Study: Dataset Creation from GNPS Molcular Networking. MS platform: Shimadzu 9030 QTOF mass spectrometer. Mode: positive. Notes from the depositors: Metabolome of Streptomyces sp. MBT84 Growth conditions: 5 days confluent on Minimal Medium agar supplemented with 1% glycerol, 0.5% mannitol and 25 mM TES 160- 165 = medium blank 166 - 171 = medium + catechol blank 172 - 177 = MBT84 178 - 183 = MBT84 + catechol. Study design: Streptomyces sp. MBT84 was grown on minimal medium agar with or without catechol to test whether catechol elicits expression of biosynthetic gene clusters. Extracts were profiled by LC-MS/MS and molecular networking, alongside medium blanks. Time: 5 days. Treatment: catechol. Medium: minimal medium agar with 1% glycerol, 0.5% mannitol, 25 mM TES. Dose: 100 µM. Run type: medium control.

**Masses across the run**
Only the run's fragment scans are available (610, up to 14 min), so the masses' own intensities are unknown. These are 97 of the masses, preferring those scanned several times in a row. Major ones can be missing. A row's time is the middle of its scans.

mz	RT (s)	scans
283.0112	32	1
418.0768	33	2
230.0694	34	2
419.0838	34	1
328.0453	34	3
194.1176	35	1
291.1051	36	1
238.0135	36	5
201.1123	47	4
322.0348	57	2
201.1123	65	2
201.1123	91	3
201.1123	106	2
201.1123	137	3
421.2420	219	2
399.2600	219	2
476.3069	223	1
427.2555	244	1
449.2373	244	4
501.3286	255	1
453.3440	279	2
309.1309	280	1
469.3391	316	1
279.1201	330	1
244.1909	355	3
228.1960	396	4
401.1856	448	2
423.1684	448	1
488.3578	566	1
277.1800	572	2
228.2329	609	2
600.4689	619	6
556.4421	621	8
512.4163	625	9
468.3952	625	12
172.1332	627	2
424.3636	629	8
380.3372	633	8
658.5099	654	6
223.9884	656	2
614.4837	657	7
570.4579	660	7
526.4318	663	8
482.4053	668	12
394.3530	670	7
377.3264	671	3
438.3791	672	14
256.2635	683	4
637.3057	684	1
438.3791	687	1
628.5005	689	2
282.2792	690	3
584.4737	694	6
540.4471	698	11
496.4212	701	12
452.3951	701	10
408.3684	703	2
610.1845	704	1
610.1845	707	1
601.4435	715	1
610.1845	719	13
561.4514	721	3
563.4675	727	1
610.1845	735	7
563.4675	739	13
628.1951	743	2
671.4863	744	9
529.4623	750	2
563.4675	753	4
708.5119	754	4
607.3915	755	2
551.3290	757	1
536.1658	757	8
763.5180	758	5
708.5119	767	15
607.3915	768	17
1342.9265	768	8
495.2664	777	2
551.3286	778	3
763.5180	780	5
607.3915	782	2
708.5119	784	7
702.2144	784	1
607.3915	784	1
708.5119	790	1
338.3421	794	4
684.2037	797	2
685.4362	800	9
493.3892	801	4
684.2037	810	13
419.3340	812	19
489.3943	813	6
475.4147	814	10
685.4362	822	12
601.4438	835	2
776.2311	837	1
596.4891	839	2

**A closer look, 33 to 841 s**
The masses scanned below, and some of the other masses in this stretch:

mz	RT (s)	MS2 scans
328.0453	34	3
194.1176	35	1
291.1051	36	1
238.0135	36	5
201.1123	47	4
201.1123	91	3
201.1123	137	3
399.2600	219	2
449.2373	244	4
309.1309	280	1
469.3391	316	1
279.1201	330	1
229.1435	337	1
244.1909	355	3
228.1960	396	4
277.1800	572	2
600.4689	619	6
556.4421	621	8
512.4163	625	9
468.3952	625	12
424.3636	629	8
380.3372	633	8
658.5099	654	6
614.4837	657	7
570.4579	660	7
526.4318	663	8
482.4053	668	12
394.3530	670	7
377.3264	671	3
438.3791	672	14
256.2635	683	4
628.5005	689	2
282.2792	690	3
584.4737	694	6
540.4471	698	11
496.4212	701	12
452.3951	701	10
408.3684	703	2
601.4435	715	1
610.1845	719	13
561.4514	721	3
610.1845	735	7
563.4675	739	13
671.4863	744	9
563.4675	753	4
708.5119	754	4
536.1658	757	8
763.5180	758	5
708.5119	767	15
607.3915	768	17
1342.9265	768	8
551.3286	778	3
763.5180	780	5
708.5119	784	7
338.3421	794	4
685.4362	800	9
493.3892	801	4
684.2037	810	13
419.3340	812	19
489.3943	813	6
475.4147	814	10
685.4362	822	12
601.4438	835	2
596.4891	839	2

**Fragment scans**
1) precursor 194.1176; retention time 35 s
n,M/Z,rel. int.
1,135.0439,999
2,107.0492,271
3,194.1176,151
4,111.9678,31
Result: Composition C11H16NO2+; not identified further.
Assigned peaks: 107.0492 C7H7O+ loss of C4H9NO | 135.0439 C8H7O2+ loss of C3H9N | 194.1176 precursor

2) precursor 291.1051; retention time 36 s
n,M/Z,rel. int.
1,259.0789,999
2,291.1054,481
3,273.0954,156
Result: Composition C10H20NaO8+; not identified further.
Assigned peaks: 259.0789 C9H16NaO7+ loss of CH4O | 273.0954 C10H18NaO7+ loss of H2O | 291.1054 precursor

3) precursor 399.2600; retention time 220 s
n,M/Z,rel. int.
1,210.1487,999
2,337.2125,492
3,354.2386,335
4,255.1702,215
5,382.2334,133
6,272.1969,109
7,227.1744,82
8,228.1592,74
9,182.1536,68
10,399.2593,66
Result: C19H35N4O5+; most likely C19H34N4O5 as [M+H]+. No structure assigned.
Assigned peaks: 182.1536 C11H20NO+ | 210.1487 C12H20NO2+ loss of C7H15N3O3 | 227.1744 C12H23N2O2+ loss of C7H12N2O3 | 228.1592 C12H22NO3+ loss of C7H13N3O2 | 255.1702 C13H23N2O3+ loss of C6H12N2O2 | 272.1969 C13H26N3O3+ loss of C6H9NO2 | 337.2125 C18H29N2O4+ loss of CH6N2O | 354.2386 C18H32N3O4+ loss of CH3NO | 382.2334 C19H32N3O5+ loss of NH3 | 399.2593 precursor

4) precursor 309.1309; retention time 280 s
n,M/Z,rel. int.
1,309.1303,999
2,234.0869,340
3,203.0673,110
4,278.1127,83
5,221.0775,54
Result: Composition C14H22NaO6+; not identified further.
Candidates for C14H22O6 [M+Na]+, with the chance of each: COc1cc(CCCO)cc(OC)c1OC(CO)CO (14%) | other (86%)
Assigned peaks: 203.0673 C10H12NaO3+ loss of C4H10O3 | 221.0775 C10H14NaO4+ loss of C4H8O2 | 234.0869 C11H15NaO4+• | 278.1127 C13H19NaO5+• | 309.1303 precursor

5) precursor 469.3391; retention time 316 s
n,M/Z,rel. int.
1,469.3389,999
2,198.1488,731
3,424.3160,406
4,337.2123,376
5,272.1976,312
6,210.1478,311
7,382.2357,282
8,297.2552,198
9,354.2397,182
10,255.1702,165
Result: C24H45N4O5+; most likely C24H44N4O5 as [M+H]+. No structure assigned.
Assigned peaks: 198.1488 C11H20NO2+ | 210.1478 C12H20NO2+ | 255.1702 C13H23N2O3+ | 272.1976 C13H26N3O3+ loss of C11H19NO2 | 337.2123 C18H29N2O4+ loss of C6H16N2O | 424.3160 C23H42N3O4+ loss of CH3NO | 469.3389 precursor

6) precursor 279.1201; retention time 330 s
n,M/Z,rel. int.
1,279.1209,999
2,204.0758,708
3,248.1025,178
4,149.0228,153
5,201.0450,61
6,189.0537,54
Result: C13H20NaO5+; most likely C13H20O5 as [M+Na]+. No structure assigned.
Candidates for C13H20O5 [M+Na]+, with the chance of each: 2-[4-(3-Hydroxypropyl)-2-methoxyphenoxy]-1,3-propanediol, COc1cc(CCCO)ccc1OC(CO)CO (29%) | other (71%)
Assigned peaks: 149.0228 C8H5O3+ | 204.0758 C10H13NaO3+• | 248.1025 C12H17NaO4+• | 279.1209 precursor

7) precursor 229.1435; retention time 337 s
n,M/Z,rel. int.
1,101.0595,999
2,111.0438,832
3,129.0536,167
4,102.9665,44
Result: C12H21O4+; most likely C12H20O4 as [M+H]+. No structure assigned.
Candidates for C12H20O4 [M+H]+, with the chance of each: 1,8-dioxacyclotetradecane-2,7-dione, O=C1CCCCC(=O)OCCCCCCO1 (36%) | C=CCCCCOC(=O)CCCCC(=O)O (in silico) (6%) | 6-cyclohexyloxy-6-oxohexanoic acid, O=C(O)CCCCC(=O)OC1CCCCC1 (3%) | other (55%)
Assigned peaks: 101.0595 C5H9O2+ loss of C7H12O2 | 111.0438 C6H7O2+ loss of C6H14O2 | 129.0536 C6H9O3+ loss of C6H12O

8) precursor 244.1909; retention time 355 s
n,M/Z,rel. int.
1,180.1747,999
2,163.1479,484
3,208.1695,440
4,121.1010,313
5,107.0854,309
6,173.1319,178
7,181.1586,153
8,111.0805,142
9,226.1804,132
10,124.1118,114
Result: C13H26NO3+; most likely C13H25NO3 as [M+H]+. No structure assigned. Class: Fatty Acyls.
Candidates for C13H25NO3 [M+H]+, with the chance of each: 13-amino-13-oxotridecanoic acid, NC(=O)CCCCCCCCCCCC(=O)O (in silico) (18%) | 12-(methylamino)-12-oxododecanoic acid, CNC(=O)CCCCCCCCCCC(=O)O (3%) | other (79%)
Assigned peaks: 107.0854 C8H11+ | 111.0805 C7H11O+ loss of C6H15NO2 | 121.1010 C9H13+ | 124.1118 C8H14N+ loss of C5H12O3 | 163.1479 C12H19+ | 173.1319 C13H17+ | 180.1747 C12H22N+ loss of CH2O2 + H2O | 181.1586 C12H21O+ loss of CH5NO2 | 208.1695 C13H22NO+ loss of 2 H2O | 226.1804 C13H24NO2+ loss of H2O

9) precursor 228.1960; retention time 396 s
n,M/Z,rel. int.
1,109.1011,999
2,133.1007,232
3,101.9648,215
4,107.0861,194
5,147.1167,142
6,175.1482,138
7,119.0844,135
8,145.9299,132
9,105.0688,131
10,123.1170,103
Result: Composition C13H26NO2+; not identified further.
Assigned peaks: 105.0688 C8H9+ | 107.0861 C8H11+ | 109.1011 C8H13+ loss of C5H13NO2 | 123.1170 C9H15+ loss of C4H11NO2 | 133.1007 C10H13+ | 147.1167 C11H15+ | 175.1482 C13H19+ loss of 2 H2O + NH3

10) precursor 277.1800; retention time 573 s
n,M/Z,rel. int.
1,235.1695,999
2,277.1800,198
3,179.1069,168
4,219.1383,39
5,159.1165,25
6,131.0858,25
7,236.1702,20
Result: Composition C17H25O3+; not identified further.
Assigned peaks: 179.1069 C11H15O2+ loss of C6H10O | 235.1695 C15H23O2+ loss of C2H2O | 277.1800 precursor

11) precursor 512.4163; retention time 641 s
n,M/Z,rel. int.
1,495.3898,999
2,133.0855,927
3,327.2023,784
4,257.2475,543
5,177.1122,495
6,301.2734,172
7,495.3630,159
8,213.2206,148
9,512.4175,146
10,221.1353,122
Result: C26H58NO8+; most likely C26H54O8 as [M+NH4]+. No structure assigned. Class: Organooxygen compounds.
Candidates for C26H54O8 [M+NH4]+, with the chance of each: Dodecylheptaglycol, CCCCCCCCCCCCOCCOCCOCCOCCOCCOCCOCCO (18%) | CCCCCCCCCCC(C)OCCOCCOCCOCCOCCOCCOCCO (in silico) (7%) | CCCCCCCC(CCCC)OCCOCCOCCOCCOCCOCCOCCO (6%) | other (69%)
Assigned peaks: 133.0855 C6H13O3+ | 177.1122 C8H17O4+ | 213.2206 C14H29O+ | 257.2475 C16H33O2+ | 327.2023 C14H31O8+ loss of C12H27N | 495.3898 C26H55O8+ loss of NH3 | 512.4175 precursor

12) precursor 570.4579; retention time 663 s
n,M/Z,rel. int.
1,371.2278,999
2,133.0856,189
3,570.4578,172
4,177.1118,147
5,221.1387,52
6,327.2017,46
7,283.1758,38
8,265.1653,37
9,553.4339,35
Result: C29H64NO9+; most likely C29H60O9 as [M+NH4]+. No structure assigned.
Candidates for C29H60O9 [M+NH4]+, with the chance of each: CCCCCCCCCCCC(C)OCCOCCOCCOCCOCCOCCOCCOCCO (23%) | CCCCCCCCCCCCCOCCOCCOCCOCCOCCOCCOCCOCCO (6%) | CCCCCCC(CCCCCC)OCCOCCOCCOCCOCCOCCOCCOCCO (in silico) (3%) | other (68%)
Assigned peaks: 133.0856 C6H13O3+ | 177.1118 C8H17O4+ | 221.1387 C10H21O5+ | 327.2017 C14H31O8+ | 371.2278 C16H35O9+ loss of C13H29N | 570.4578 precursor

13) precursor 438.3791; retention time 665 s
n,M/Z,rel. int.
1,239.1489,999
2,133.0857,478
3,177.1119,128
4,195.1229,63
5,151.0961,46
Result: C23H52NO6+; most likely C23H48O6 as [M+NH4]+. No structure assigned.
Candidates for C23H48O6 [M+NH4]+, with the chance of each: 2-[2-[2-[2-(2-tridecoxyethoxy)ethoxy]ethoxy]ethoxy]ethanol, CCCCCCCCCCCCCOCCOCCOCCOCCOCCO (13%) | CCCCCCCCCCCC(C)OCCOCCOCCOCCOCCO (in silico) (12%) | other (75%)
Assigned peaks: 151.0961 C6H15O4+ | 195.1229 C8H19O5+ | 239.1489 C10H23O6+ loss of C13H29N

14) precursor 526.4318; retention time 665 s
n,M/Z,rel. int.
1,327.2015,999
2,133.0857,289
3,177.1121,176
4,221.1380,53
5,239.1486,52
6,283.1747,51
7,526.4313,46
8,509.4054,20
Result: C27H60NO8+; most likely C27H56O8 as [M+NH4]+. No structure assigned.
Assigned peaks: 239.1486 C10H23O6+ | 283.1747 C12H27O7+ | 327.2015 C14H31O8+ loss of C13H29N | 526.4313 precursor

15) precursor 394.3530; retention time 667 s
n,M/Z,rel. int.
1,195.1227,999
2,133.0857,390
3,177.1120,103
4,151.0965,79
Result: C21H48NO5+; most likely C21H44O5 as [M+NH4]+. No structure assigned.
Candidates for C21H44O5 [M+NH4]+, with the chance of each: 2-[2-[2-(2-tridecoxyethoxy)ethoxy]ethoxy]ethanol, CCCCCCCCCCCCCOCCOCCOCCOCCO (43%) | 2-[2-[2-(2-tridecan-7-yloxyethoxy)ethoxy]ethoxy]ethanol, CCCCCCC(CCCCCC)OCCOCCOCCOCCO (3%) | CCCCCCCCCCCC(C)OCCOCCOCCOCCO (in silico) (3%) | other (51%)
Assigned peaks: 151.0965 C6H15O4+ | 195.1227 C8H19O5+ loss of C13H29N

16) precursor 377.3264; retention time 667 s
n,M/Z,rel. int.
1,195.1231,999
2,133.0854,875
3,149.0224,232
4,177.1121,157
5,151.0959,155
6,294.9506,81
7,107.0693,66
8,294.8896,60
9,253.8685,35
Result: Elutes with scan 15, and the two masses fit one molecule, C21H44O5, as [M+NH4]+ there and [M+H]+ here. That would make the ion C21H45O5+.
Candidates for C21H44O5 [M+H]+, with the chance of each: 2-[2-[2-(2-tridecoxyethoxy)ethoxy]ethoxy]ethanol, CCCCCCCCCCCCCOCCOCCOCCOCCO (45%) | 2-[2-[2-[2-(11-methyldodecoxy)ethoxy]ethoxy]ethoxy]ethanol, CC(C)CCCCCCCCCCOCCOCCOCCOCCO (6%) | other (49%)
Assigned peaks: 107.0693 C4H11O3+ | 151.0959 C6H15O4+ | 195.1231 C8H19O5+ loss of C13H26

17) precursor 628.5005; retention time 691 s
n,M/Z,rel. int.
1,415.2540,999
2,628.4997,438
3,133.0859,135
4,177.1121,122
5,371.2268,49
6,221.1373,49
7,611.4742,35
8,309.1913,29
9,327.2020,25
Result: C32H70NO10+; most likely C32H66O10 as [M+NH4]+. No structure assigned.
Candidates for C32H66O10 [M+NH4]+, with the chance of each: CCCCCCCCCCCCCCOCCOCCOCCOCCOCCOCCOCCOCCOCCO (39%) | CCCCCCCCCCCCC(C)OCCOCCOCCOCCOCCOCCOCCOCCOCCO (in silico) (4%) | other (57%)
Assigned peaks: 133.0859 C6H13O3+ | 177.1121 C8H17O4+ | 221.1373 C10H21O5+ | 371.2268 C16H35O9+ | 415.2540 C18H39O10+ | 628.4997 precursor

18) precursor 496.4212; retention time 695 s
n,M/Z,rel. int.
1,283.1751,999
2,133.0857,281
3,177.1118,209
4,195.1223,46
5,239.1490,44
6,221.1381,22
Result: C26H58NO7+; most likely C26H54O7 as [M+NH4]+. No structure assigned.
Candidates for C26H54O7 [M+NH4]+, with the chance of each: 3,6,9,12,15,18-Hexaoxadotriacontan-1-ol, CCCCCCCCCCCCCCOCCOCCOCCOCCOCCOCCO (43%) | CCCCCCCCCCCCC(C)OCCOCCOCCOCCOCCOCCO (in silico) (7%) | other (50%)
Assigned peaks: 195.1223 C8H19O5+ | 239.1490 C10H23O6+ | 283.1751 C12H27O7+

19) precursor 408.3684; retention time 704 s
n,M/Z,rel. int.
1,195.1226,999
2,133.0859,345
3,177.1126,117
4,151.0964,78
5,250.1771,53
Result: C22H50NO5+; most likely C22H46O5 as [M+NH4]+. No structure assigned. Class: Organooxygen compounds.
Candidates for C22H46O5 [M+NH4]+, with the chance of each: 2-[2-[2-(2-tetradecoxyethoxy)ethoxy]ethoxy]ethanol, CCCCCCCCCCCCCCOCCOCCOCCOCCO (47%) | CCCCCCCCCCC(C)CCOCCOCCOCCOCCO (in silico) (3%) | other (50%)
Assigned peaks: 151.0964 C6H15O4+ | 195.1226 C8H19O5+

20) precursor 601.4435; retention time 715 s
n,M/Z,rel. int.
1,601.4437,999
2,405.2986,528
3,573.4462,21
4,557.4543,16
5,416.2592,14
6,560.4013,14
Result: Ion formula probably C35H62NaO6+.

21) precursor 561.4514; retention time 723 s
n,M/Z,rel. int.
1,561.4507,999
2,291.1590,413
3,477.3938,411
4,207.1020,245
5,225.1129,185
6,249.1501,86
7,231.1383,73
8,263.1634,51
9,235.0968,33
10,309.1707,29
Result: C35H61O5+; most likely C35H60O5 as [M+H]+. No structure assigned.
Assigned peaks: 207.1020 C12H15O3+ | 225.1129 C12H17O4+ | 231.1383 C15H19O2+ | 235.0968 C13H15O4+ | 263.1634 C16H23O3+ | 291.1590 C17H23O4+ | 309.1707 C17H25O5+ | 477.3938 C30H53O4+ loss of C5H8O | 561.4507 precursor

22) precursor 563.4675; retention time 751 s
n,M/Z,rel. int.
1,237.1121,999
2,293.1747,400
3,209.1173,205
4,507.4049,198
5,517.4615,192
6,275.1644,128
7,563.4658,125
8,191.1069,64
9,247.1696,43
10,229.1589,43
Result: Ion formula probably C35H63O5+.
Assigned peaks: 191.1069 C12H15O2+ | 209.1173 C12H17O3+ | 229.1589 C16H21O+ | 237.1121 C13H17O4+ | 247.1696 C16H23O2+ | 275.1644 C17H23O3+ | 293.1747 C17H25O4+ | 507.4049 C31H55O5+ loss of C4H8 | 517.4615 C34H61O3+ loss of CH2O2 | 563.4658 precursor

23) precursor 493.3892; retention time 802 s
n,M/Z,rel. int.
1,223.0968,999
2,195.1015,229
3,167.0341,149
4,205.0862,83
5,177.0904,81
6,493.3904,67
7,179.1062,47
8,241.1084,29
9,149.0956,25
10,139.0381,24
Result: Ion formula probably C30H53O5+.
Assigned peaks: 167.0341 C8H7O4+ | 177.0904 C11H13O2+ | 179.1062 C11H15O2+ | 195.1015 C11H15O3+ | 205.0862 C12H13O3+ | 223.0968 C12H15O4+ | 493.3904 precursor

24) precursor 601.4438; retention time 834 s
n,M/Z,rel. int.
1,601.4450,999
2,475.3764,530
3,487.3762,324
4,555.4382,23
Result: Ion formula probably C35H62NaO6+.
Assigned peaks: 555.4382 C34H60NaO4+ loss of CH2O2 | 601.4450 precursor

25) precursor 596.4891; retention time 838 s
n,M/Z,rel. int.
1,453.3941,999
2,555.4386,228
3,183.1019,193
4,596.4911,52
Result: Tentative formulas, best first: C35H66NO6+, score 0.77. Assuming C35H66NO6+: peaks explained: 453.3941 C28H53O4+, 183.1019 C10H15O3+. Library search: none.

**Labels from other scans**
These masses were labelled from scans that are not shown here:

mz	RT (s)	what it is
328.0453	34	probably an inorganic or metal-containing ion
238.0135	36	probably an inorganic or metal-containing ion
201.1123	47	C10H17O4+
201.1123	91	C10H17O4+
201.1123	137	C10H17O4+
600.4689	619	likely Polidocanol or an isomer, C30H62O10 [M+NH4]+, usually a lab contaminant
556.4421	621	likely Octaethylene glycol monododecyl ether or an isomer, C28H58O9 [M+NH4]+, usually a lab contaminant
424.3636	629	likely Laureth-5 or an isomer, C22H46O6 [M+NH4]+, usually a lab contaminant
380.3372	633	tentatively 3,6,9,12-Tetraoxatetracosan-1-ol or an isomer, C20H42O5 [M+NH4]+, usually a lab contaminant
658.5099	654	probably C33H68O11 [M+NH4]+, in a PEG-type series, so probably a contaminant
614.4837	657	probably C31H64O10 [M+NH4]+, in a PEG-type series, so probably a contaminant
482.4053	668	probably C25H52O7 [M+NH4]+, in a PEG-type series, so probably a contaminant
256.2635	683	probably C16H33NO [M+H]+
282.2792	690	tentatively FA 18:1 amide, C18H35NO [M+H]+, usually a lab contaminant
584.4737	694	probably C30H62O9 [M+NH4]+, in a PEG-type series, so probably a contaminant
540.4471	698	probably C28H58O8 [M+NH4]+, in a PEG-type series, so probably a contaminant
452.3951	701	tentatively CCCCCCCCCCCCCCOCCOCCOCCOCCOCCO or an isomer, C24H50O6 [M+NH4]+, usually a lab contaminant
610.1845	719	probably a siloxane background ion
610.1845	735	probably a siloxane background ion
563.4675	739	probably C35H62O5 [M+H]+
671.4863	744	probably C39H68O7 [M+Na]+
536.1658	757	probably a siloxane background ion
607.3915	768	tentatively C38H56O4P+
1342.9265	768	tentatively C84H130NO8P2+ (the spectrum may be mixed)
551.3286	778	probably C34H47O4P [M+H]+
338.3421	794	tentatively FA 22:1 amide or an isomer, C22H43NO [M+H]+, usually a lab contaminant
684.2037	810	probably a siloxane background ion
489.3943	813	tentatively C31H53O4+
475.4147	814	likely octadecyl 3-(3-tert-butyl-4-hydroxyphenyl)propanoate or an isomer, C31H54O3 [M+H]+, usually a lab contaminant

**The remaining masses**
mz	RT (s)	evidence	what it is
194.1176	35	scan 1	C11H16NO2+
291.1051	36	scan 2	C10H20NaO8+
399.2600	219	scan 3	probably C19H34N4O5 [M+H]+
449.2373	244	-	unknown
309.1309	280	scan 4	C14H22NaO6+
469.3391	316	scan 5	probably C24H44N4O5 [M+H]+
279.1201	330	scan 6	probably C13H20O5 [M+Na]+
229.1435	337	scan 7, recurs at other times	probably C12H20O4 [M+H]+ (perhaps background, or a peak's tail)
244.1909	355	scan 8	probably C13H25NO3 [M+H]+
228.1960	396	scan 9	C13H26NO2+
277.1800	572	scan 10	C17H25O3+
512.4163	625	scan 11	probably C26H54O8 [M+NH4]+
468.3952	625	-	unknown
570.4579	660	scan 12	probably C29H60O9 [M+NH4]+, in a PEG-type series, so probably a contaminant
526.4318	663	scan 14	probably C27H56O8 [M+NH4]+, in a PEG-type series, so probably a contaminant
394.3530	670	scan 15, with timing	probably [M+NH4]+ of the molecule that gives 377.3264 (C21H44O5)
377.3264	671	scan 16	probably C21H44O5 [M+H]+
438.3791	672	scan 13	probably C23H48O6 [M+NH4]+, in a PEG-type series, so probably a contaminant
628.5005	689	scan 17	probably C32H66O10 [M+NH4]+, in a PEG-type series, so probably a contaminant
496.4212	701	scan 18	probably C26H54O7 [M+NH4]+, in a PEG-type series, so probably a contaminant
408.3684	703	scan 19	probably C22H46O5 [M+NH4]+, in a PEG-type series, so probably a contaminant
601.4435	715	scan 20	tentatively C35H62NaO6+
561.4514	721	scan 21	probably C35H60O5 [M+H]+
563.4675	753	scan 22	tentatively C35H63O5+
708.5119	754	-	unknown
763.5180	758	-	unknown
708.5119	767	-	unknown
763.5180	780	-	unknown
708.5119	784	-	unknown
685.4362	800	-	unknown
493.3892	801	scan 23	tentatively C30H53O5+
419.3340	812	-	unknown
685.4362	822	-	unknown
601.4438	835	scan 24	tentatively C35H62NaO6+
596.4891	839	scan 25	unknown

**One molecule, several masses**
- At 671 s, 2 masses probably come from one molecule, C21H44O5: 377.3264 [M+H]+ and 394.3530 [M+NH4]+.